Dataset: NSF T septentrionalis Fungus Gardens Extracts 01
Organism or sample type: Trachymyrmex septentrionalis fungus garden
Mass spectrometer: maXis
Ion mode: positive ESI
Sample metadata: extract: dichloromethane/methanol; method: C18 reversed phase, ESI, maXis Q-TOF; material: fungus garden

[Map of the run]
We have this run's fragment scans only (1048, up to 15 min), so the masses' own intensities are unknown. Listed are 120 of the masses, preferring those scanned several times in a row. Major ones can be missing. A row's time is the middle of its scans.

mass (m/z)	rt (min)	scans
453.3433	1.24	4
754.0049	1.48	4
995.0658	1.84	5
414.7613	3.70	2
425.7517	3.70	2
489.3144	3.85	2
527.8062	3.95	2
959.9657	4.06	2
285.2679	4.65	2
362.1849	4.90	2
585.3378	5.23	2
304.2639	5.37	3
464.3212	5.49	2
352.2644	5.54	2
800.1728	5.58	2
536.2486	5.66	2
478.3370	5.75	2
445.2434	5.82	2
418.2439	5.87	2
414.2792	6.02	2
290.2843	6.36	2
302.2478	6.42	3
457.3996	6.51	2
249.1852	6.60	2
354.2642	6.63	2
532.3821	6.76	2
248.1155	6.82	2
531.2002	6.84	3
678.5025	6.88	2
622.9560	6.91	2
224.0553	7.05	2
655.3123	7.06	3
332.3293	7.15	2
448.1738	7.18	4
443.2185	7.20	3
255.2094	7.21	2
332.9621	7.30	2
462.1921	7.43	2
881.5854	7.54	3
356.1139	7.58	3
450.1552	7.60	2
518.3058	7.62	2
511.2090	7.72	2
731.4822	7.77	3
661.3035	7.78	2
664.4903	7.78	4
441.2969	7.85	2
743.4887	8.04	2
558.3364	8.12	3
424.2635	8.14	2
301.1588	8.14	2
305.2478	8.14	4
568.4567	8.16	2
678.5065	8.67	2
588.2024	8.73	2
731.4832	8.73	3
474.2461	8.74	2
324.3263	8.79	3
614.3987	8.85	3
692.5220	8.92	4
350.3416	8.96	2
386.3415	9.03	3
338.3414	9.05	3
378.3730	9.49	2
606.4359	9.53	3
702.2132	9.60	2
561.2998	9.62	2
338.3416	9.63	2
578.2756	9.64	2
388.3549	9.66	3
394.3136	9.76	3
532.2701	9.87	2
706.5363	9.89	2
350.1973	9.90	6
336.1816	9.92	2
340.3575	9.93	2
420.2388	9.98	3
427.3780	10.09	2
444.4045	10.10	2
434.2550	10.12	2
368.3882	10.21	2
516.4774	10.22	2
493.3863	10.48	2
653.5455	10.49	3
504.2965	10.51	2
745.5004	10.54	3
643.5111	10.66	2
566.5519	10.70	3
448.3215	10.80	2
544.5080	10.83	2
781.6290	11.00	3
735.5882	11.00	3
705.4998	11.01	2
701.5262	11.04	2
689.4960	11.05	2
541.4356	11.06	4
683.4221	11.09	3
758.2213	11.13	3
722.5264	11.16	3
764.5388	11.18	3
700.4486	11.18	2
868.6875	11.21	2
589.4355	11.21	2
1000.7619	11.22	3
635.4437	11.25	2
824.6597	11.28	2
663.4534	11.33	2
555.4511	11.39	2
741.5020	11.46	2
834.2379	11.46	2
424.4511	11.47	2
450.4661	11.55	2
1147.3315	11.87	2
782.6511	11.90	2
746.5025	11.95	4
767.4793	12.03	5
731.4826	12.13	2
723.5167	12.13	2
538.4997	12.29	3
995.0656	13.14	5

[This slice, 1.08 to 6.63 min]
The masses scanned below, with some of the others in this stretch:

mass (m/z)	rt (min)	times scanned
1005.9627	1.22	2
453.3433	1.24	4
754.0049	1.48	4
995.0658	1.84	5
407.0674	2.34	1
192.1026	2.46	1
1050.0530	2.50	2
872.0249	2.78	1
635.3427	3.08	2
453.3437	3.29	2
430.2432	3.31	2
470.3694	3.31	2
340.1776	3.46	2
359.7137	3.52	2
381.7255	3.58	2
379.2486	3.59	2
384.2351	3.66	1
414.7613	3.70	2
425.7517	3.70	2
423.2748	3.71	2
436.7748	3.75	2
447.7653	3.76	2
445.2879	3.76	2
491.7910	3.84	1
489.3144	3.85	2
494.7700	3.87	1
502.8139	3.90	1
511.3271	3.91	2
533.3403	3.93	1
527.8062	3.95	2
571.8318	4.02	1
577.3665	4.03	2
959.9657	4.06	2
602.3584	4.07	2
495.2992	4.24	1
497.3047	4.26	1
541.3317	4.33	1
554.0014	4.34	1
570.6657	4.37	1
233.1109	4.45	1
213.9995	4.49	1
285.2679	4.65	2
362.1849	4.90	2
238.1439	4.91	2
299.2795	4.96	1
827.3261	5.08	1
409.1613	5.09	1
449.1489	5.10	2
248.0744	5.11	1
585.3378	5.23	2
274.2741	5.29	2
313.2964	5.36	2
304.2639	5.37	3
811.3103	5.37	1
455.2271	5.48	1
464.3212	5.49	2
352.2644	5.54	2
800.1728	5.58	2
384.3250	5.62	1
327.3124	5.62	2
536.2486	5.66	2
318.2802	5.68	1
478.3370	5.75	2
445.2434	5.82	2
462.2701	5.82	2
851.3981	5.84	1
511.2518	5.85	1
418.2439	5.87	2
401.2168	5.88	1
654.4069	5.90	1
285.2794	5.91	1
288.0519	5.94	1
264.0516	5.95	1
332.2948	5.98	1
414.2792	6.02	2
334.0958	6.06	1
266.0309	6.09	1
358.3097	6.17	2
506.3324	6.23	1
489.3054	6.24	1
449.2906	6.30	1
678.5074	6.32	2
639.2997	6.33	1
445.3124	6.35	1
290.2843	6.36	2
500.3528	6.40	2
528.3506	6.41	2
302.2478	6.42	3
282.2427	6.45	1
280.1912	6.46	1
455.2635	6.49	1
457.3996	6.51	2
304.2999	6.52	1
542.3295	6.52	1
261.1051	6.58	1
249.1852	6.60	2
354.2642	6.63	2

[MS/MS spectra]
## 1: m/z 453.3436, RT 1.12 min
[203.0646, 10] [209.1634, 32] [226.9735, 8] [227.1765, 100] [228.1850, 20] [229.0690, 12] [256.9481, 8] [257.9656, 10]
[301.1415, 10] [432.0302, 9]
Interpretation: Best ion formula, uncertain: C24H45N4O4+. A better scan would help confirm this.

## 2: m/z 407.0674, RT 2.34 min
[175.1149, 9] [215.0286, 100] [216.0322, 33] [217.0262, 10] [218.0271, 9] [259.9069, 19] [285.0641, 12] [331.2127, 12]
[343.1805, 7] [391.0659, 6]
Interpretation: Tentative formulas, best first: C15H20ClN2O7S+ 0.19.

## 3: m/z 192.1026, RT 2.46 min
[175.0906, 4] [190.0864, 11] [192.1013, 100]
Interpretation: Best ion formula, uncertain: C11H14NO2+. A better scan would help confirm this.

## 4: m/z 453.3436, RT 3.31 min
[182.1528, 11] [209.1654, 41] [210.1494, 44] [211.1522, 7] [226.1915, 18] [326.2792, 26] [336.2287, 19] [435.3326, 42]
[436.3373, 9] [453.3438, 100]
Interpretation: Composition C24H45N4O4+; not identified further. Likely class: Lactams.
Fragment ions: 453.3438 = C24H45N4O4+ (precursor); 435.3326 = C24H43N4O3+; 336.2287 = C18H30N3O3+; 326.2792 = C18H36N3O2+; 226.1915 = C12H24N3O+; 210.1494 = C12H20NO2+; 209.1654 = C12H21N2O+

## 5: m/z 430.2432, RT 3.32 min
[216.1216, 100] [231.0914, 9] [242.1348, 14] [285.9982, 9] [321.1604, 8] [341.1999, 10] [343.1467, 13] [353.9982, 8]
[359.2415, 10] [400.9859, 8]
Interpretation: Best ion formula, uncertain: C21H36NO8+. A better scan would help confirm this.

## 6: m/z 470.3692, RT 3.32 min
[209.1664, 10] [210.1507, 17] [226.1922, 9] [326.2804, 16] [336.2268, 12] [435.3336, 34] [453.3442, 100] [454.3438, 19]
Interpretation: [M+NH4]+ of C24H44N4O4; best candidate, uncertain: O=C1CCCCC(=O)NCCCCCCNC(=O)CCCCC(=O)NCCCCCCN1. Likely class: Lactams.
Fragment ions: 453.3442 = C24H45N4O4+; 435.3336 = C24H43N4O3+; 326.2804 = C18H36N3O2+
Candidates for C24H44N4O4 [M+NH4]+, with the chance of each: O=C1CCCCC(=O)NCCCCCCNC(=O)CCCCC(=O)NCCCCCCN1 (64%); other (36%)

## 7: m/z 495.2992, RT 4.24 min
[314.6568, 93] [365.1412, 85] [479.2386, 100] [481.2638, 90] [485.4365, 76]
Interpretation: Best ion formula, uncertain: C33H39N2O2+. Much of the strong signal is not assigned to this ion.

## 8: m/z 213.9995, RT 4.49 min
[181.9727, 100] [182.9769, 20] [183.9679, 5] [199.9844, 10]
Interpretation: Reads as inorganic or metal-containing ion. A better scan would help confirm this.

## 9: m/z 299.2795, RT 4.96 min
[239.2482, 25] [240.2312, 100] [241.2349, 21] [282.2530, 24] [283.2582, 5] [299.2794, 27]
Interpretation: Ion C16H35N4O+; neutral C16H34N4O, RDBE 2; structure open.
Fragment ions: 299.2794 = C16H35N4O+ (precursor); 282.2530 = C16H32N3O+; 240.2312 = C15H30NO+; 239.2482 = C15H31N2+

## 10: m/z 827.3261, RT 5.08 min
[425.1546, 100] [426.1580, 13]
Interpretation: Best ion formula, uncertain: C44H52NaO14+.

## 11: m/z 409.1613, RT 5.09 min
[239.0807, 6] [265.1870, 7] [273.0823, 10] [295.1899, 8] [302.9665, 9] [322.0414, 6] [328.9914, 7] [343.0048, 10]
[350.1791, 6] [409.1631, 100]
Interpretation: Best ion formula, uncertain: C22H26NaO6+. Another ion of the same compound would help confirm this.

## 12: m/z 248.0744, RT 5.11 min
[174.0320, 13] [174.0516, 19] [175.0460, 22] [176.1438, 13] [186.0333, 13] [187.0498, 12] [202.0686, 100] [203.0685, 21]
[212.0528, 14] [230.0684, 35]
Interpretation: Composition C13H14NO2S+; not identified further. A better scan would help confirm this. Much of the strong signal is not assigned to this ion.

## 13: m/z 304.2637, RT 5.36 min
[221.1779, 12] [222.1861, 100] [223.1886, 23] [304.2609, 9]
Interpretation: Tentative formulas, best first: C20H34NO+ 0.73. Top candidate: [M+H]+ of C20H33NO.

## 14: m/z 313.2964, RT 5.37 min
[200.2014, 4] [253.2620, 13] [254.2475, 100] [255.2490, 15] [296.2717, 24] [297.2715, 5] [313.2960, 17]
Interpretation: Tentative formulas, best first: C17H37N4O+ 0.65. Top candidate: [M+H]+ of C17H36N4O. Assuming C17H37N4O+: assigned ions: 254.2475 C16H32NO+, 200.2014 C12H26NO+. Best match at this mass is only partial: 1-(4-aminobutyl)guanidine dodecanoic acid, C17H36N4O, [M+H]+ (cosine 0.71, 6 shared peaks).

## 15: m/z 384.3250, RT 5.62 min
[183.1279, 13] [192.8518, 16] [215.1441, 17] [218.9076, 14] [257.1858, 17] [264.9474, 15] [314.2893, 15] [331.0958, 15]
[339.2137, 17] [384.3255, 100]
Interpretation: Best ion formula, uncertain: C26H42NO+. A better scan would help confirm this. Much of the strong signal is not assigned to this ion.

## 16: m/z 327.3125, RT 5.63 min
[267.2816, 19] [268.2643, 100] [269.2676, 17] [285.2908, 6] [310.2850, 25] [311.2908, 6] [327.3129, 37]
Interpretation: Neutral losses: NH3 to 310.2850. Tentative formulas, best first: C18H39N4O+ 0.60. Top candidate: [M+H]+ of C18H38N4O. Assuming C18H39N4O+: assigned ions: 310.2850 C18H36N3O+, 285.2908 C17H37N2O+, 268.2643 C17H34NO+.

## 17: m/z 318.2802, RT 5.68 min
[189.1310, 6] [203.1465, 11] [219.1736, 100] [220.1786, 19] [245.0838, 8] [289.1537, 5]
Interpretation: Composition C21H36NO+; not identified further. A better scan would help confirm this.
Fragment ions: 219.1736 = C15H23O+

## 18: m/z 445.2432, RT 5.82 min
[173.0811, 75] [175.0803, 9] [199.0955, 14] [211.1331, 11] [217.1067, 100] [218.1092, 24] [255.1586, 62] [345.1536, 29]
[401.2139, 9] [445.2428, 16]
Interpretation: Composition C22H37O9+; not identified further. Another ion of the same compound would help confirm this.
Fragment ions: 445.2428 = C22H37O9+ (precursor); 345.1536 = C16H25O8+; 255.1586 = C14H23O4+; 217.1067 = C10H17O5+; 211.1331 = C12H19O3+; 199.0955 = C10H15O4+; 173.0811 = C8H13O4+

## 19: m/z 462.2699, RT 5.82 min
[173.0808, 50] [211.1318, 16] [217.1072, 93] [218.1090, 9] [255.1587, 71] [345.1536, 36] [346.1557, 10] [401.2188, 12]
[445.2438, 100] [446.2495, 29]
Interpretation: Likely formula C22H36O9 ([M+NH4]+, ion C22H40NO9+). Likely class: Carboxylic acids and derivatives.
Fragment ions: 445.2438 = C22H37O9+; 345.1536 = C16H25O8+; 255.1587 = C14H23O4+; 217.1072 = C10H17O5+; 211.1318 = C12H19O3+; 173.0808 = C8H13O4+

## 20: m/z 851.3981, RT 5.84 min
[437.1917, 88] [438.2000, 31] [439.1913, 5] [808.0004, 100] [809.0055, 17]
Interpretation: Best ion formula, uncertain: C48H60NaO12+.
Fragment ions: 439.1913 = C29H27O4+; 438.2000 = C24H31NaO6+•

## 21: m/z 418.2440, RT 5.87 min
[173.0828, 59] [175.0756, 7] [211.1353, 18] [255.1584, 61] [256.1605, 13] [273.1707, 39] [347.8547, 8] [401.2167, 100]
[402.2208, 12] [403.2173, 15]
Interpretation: Composition C20H36NO8+; not identified further.
Fragment ions: 401.2167 = C20H33O8+; 273.1707 = C14H25O5+; 255.1584 = C14H23O4+; 211.1353 = C15H17N+•; 175.0756 = C11H11O2+; 173.0828 = C11H11NO+•

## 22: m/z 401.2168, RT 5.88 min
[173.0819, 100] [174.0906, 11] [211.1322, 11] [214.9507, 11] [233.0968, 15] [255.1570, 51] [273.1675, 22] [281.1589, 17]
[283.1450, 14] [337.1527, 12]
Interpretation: Composition C20H33O8+; not identified further. Another ion of the same compound would help confirm this.

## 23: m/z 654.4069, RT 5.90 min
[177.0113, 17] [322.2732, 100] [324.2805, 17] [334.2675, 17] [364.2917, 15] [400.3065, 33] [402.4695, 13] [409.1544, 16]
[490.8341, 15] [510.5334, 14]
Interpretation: Best ion formula, uncertain: C32H56N5O9+. A better scan would help confirm this.

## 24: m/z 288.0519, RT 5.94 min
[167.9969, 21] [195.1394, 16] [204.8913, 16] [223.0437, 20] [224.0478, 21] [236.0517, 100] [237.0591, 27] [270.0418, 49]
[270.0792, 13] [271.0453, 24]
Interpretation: Best ion formula, uncertain: C15H14NOS2+. A better scan would help confirm this.

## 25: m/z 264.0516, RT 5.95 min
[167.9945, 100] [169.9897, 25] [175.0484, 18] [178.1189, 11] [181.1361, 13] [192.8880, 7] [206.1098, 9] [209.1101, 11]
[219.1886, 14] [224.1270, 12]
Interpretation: Best ion formula, uncertain: C13H14NOS2+. A better scan would help confirm this.

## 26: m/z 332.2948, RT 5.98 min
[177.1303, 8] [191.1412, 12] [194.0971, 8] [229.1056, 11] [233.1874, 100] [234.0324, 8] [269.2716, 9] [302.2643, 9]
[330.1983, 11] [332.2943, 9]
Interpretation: Best ion formula, uncertain: C22H38NO+. A better scan would help confirm this. Much of the strong signal is not assigned to this ion.

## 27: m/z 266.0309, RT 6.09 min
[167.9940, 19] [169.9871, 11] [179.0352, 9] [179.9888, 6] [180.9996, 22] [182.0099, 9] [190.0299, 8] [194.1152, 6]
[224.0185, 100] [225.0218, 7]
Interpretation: Best ion formula, uncertain: C12H12NO2S2+. A better scan would help confirm this.

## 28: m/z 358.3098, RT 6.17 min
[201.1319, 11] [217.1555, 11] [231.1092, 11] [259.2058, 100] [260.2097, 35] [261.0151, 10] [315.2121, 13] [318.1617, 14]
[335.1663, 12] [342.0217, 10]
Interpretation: Best ion formula, uncertain: C24H40NO+. Much of the strong signal is not assigned to this ion.

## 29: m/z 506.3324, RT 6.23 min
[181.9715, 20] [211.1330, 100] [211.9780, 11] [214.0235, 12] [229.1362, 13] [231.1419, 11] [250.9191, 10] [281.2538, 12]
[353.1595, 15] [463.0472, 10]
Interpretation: Best ion formula, uncertain: C25H48NO9+.

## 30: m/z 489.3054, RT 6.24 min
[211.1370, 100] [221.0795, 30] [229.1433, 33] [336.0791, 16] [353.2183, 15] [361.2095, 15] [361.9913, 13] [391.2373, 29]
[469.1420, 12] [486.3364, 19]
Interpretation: Best ion formula, uncertain: C25H45O9+. Much of the strong signal is not assigned to this ion.

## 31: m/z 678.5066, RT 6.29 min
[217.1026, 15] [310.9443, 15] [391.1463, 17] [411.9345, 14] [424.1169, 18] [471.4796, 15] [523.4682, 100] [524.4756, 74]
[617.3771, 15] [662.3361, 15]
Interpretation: Composition C36H73NO8P+; not identified further.

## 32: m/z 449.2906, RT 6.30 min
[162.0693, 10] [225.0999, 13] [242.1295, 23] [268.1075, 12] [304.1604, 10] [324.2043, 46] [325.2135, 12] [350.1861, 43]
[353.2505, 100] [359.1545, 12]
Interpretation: Composition C27H37N4O2+; not identified further. A better scan would help confirm this.

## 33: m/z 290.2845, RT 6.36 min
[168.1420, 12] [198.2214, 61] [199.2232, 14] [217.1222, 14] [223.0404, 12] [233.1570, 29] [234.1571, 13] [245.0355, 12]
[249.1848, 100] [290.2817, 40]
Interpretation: Best ion formula, uncertain: C20H36N+. Much of the strong signal is not assigned to this ion.

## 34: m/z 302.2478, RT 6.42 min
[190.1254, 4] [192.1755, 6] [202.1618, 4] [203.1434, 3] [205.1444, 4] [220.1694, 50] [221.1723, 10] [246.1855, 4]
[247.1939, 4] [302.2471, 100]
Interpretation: Likely formula C20H31NO ([M+H]+, ion C20H32NO+).
Fragment ions: 302.2471 = C20H32NO+ (precursor); 246.1855 = C16H24NO+; 220.1694 = C14H22NO+; 203.1434 = C14H19O+

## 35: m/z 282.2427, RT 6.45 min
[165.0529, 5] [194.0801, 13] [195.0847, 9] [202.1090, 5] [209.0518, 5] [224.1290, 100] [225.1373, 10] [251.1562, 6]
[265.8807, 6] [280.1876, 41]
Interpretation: Best ion formula, uncertain: C17H32NO2+. Much of the strong signal is not assigned to this ion.

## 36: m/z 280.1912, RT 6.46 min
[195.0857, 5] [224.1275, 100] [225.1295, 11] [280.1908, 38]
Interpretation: Best ion formula, uncertain: C16H26NO3+. A better scan would help confirm this.
Fragment ions: 280.1908 = C16H26NO3+ (precursor); 224.1275 = C12H18NO3+

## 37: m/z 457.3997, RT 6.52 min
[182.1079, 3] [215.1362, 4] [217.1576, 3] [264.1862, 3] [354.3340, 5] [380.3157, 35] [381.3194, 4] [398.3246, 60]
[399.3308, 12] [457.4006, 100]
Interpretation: Tentative formulas, best first: C26H53N2O4+ 0.79. Top candidate: [M+H]+ of C26H52N2O4. Assuming C26H53N2O4+: fragments: 398.3246 C23H44NO4+, 380.3157 C23H42NO3+, 217.1576 C15H21O+.

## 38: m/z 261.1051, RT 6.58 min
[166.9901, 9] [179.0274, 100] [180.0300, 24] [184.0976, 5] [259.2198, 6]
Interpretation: Tentative formulas, best first: C14H17N2OS+ 0.21.

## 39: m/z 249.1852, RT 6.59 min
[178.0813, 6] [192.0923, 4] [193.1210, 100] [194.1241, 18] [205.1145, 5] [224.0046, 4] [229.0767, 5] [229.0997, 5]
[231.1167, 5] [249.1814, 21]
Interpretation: Composition C16H25O2+; not identified further. A better scan would help confirm this.

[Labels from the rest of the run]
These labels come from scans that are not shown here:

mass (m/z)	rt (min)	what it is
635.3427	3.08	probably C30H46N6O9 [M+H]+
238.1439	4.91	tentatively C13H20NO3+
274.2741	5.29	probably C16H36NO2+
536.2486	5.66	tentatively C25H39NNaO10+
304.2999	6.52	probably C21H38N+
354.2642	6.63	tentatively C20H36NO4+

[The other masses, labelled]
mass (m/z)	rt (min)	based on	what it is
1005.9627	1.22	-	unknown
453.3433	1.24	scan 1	tentatively C24H45N4O4+
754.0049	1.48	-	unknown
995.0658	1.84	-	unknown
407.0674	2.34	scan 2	unknown
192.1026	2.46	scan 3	tentatively C11H14NO2+
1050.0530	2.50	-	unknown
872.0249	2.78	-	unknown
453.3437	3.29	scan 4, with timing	probably [M+H]+ of the molecule that gives 470.3694 (tentatively O=C1CCCCC(=O)NCCCCCCNC(=O)CCCCC(=O)NCCCCCCN1), usually a lab contaminant
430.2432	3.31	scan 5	tentatively C21H36NO8+
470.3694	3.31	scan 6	tentatively O=C1CCCCC(=O)NCCCCCCNC(=O)CCCCC(=O)NCCCCCCN1, C24H44N4O4 [M+NH4]+, usually a lab contaminant
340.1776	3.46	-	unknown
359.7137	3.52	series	probably an ethoxylated polymer, in a series 44.026 Da apart in neutral mass
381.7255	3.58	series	probably an ethoxylated polymer, in a series 44.026 Da apart in neutral mass
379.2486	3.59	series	probably an ethoxylated polymer, in a series 44.026 Da apart in neutral mass
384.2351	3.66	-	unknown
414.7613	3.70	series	probably an ethoxylated polymer, in a series 44.026 Da apart in neutral mass
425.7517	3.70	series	probably an ethoxylated polymer, in a series 44.026 Da apart in neutral mass
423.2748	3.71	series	probably an ethoxylated polymer, in a series 44.026 Da apart in neutral mass
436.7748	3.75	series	probably an ethoxylated polymer, in a series 44.026 Da apart in neutral mass
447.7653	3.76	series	probably an ethoxylated polymer, in a series 44.026 Da apart in neutral mass
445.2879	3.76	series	probably an ethoxylated polymer, in a series 44.026 Da apart in neutral mass
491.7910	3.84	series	probably an ethoxylated polymer, in a series 44.026 Da apart in neutral mass
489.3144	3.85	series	probably an ethoxylated polymer, in a series 44.026 Da apart in neutral mass
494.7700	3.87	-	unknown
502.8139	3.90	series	probably an ethoxylated polymer, in a series 44.026 Da apart in neutral mass
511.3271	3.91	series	probably an ethoxylated polymer, in a series 44.026 Da apart in neutral mass
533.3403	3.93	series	probably an ethoxylated polymer, in a series 44.026 Da apart in neutral mass
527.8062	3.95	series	probably an ethoxylated polymer, in a series 44.026 Da apart in neutral mass
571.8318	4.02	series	probably an ethoxylated polymer, in a series 44.026 Da apart in neutral mass
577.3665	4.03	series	probably an ethoxylated polymer, in a series 44.026 Da apart in neutral mass
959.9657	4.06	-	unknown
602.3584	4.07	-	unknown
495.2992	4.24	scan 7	tentatively C33H39N2O2+ (the spectrum may be mixed)
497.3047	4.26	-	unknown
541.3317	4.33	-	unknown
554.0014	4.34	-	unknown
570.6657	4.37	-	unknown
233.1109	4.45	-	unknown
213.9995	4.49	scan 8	probably an inorganic or metal-containing ion
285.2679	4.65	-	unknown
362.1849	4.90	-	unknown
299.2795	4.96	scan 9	C16H35N4O+
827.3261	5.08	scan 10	tentatively C44H52NaO14+
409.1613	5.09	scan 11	tentatively C22H26NaO6+
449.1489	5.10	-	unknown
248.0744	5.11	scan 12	probably C13H14NO2S+ (the spectrum may be mixed)
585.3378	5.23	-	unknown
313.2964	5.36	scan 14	unknown
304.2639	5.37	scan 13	unknown
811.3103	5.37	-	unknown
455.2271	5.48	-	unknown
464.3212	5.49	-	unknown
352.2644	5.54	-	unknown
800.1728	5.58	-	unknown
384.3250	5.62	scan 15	tentatively C26H42NO+ (the spectrum may be mixed)
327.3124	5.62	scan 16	unknown
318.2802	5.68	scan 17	probably C21H36NO+
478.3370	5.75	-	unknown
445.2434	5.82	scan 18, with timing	probably [M+H]+ of the molecule that gives 462.2701 (C22H36O9)
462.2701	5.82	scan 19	probably C22H36O9 [M+NH4]+
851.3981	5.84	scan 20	tentatively C48H60NaO12+
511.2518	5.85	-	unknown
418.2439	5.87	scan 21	C20H36NO8+
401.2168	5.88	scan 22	probably C20H33O8+
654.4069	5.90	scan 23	tentatively C32H56N5O9+
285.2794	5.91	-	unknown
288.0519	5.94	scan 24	tentatively C15H14NOS2+
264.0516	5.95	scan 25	tentatively C13H14NOS2+
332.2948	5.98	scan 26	tentatively C22H38NO+ (the spectrum may be mixed)
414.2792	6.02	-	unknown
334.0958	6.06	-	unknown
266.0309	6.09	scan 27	tentatively C12H12NO2S2+
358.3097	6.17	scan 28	tentatively C24H40NO+ (the spectrum may be mixed)
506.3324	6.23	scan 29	tentatively C25H48NO9+
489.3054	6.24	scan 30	tentatively C25H45O9+ (the spectrum may be mixed)
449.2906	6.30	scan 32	probably C27H37N4O2+
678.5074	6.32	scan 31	probably C36H73NO8P+
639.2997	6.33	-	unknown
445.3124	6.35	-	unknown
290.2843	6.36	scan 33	tentatively C20H36N+ (the spectrum may be mixed)
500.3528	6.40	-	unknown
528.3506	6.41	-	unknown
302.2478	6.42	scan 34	probably C20H31NO [M+H]+
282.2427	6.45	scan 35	tentatively C17H32NO2+ (the spectrum may be mixed)
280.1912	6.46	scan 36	tentatively C16H26NO3+
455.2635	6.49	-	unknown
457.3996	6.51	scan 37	unknown
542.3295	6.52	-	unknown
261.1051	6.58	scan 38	unknown
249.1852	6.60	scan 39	probably C16H25O2+

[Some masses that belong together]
- At 3.31 min, 2 masses probably come from one molecule, tentatively O=C1CCCCC(=O)NCCCCCCNC(=O)CCCCC(=O)NCCCCCCN1 (C24H44N4O4), usually a lab contaminant: 470.3694 [M+NH4]+ and 453.3437 [M+H]+.
- At 5.82 min, 2 masses probably come from one molecule, C22H36O9: 462.2701 [M+NH4]+ and 445.2434 [M+H]+.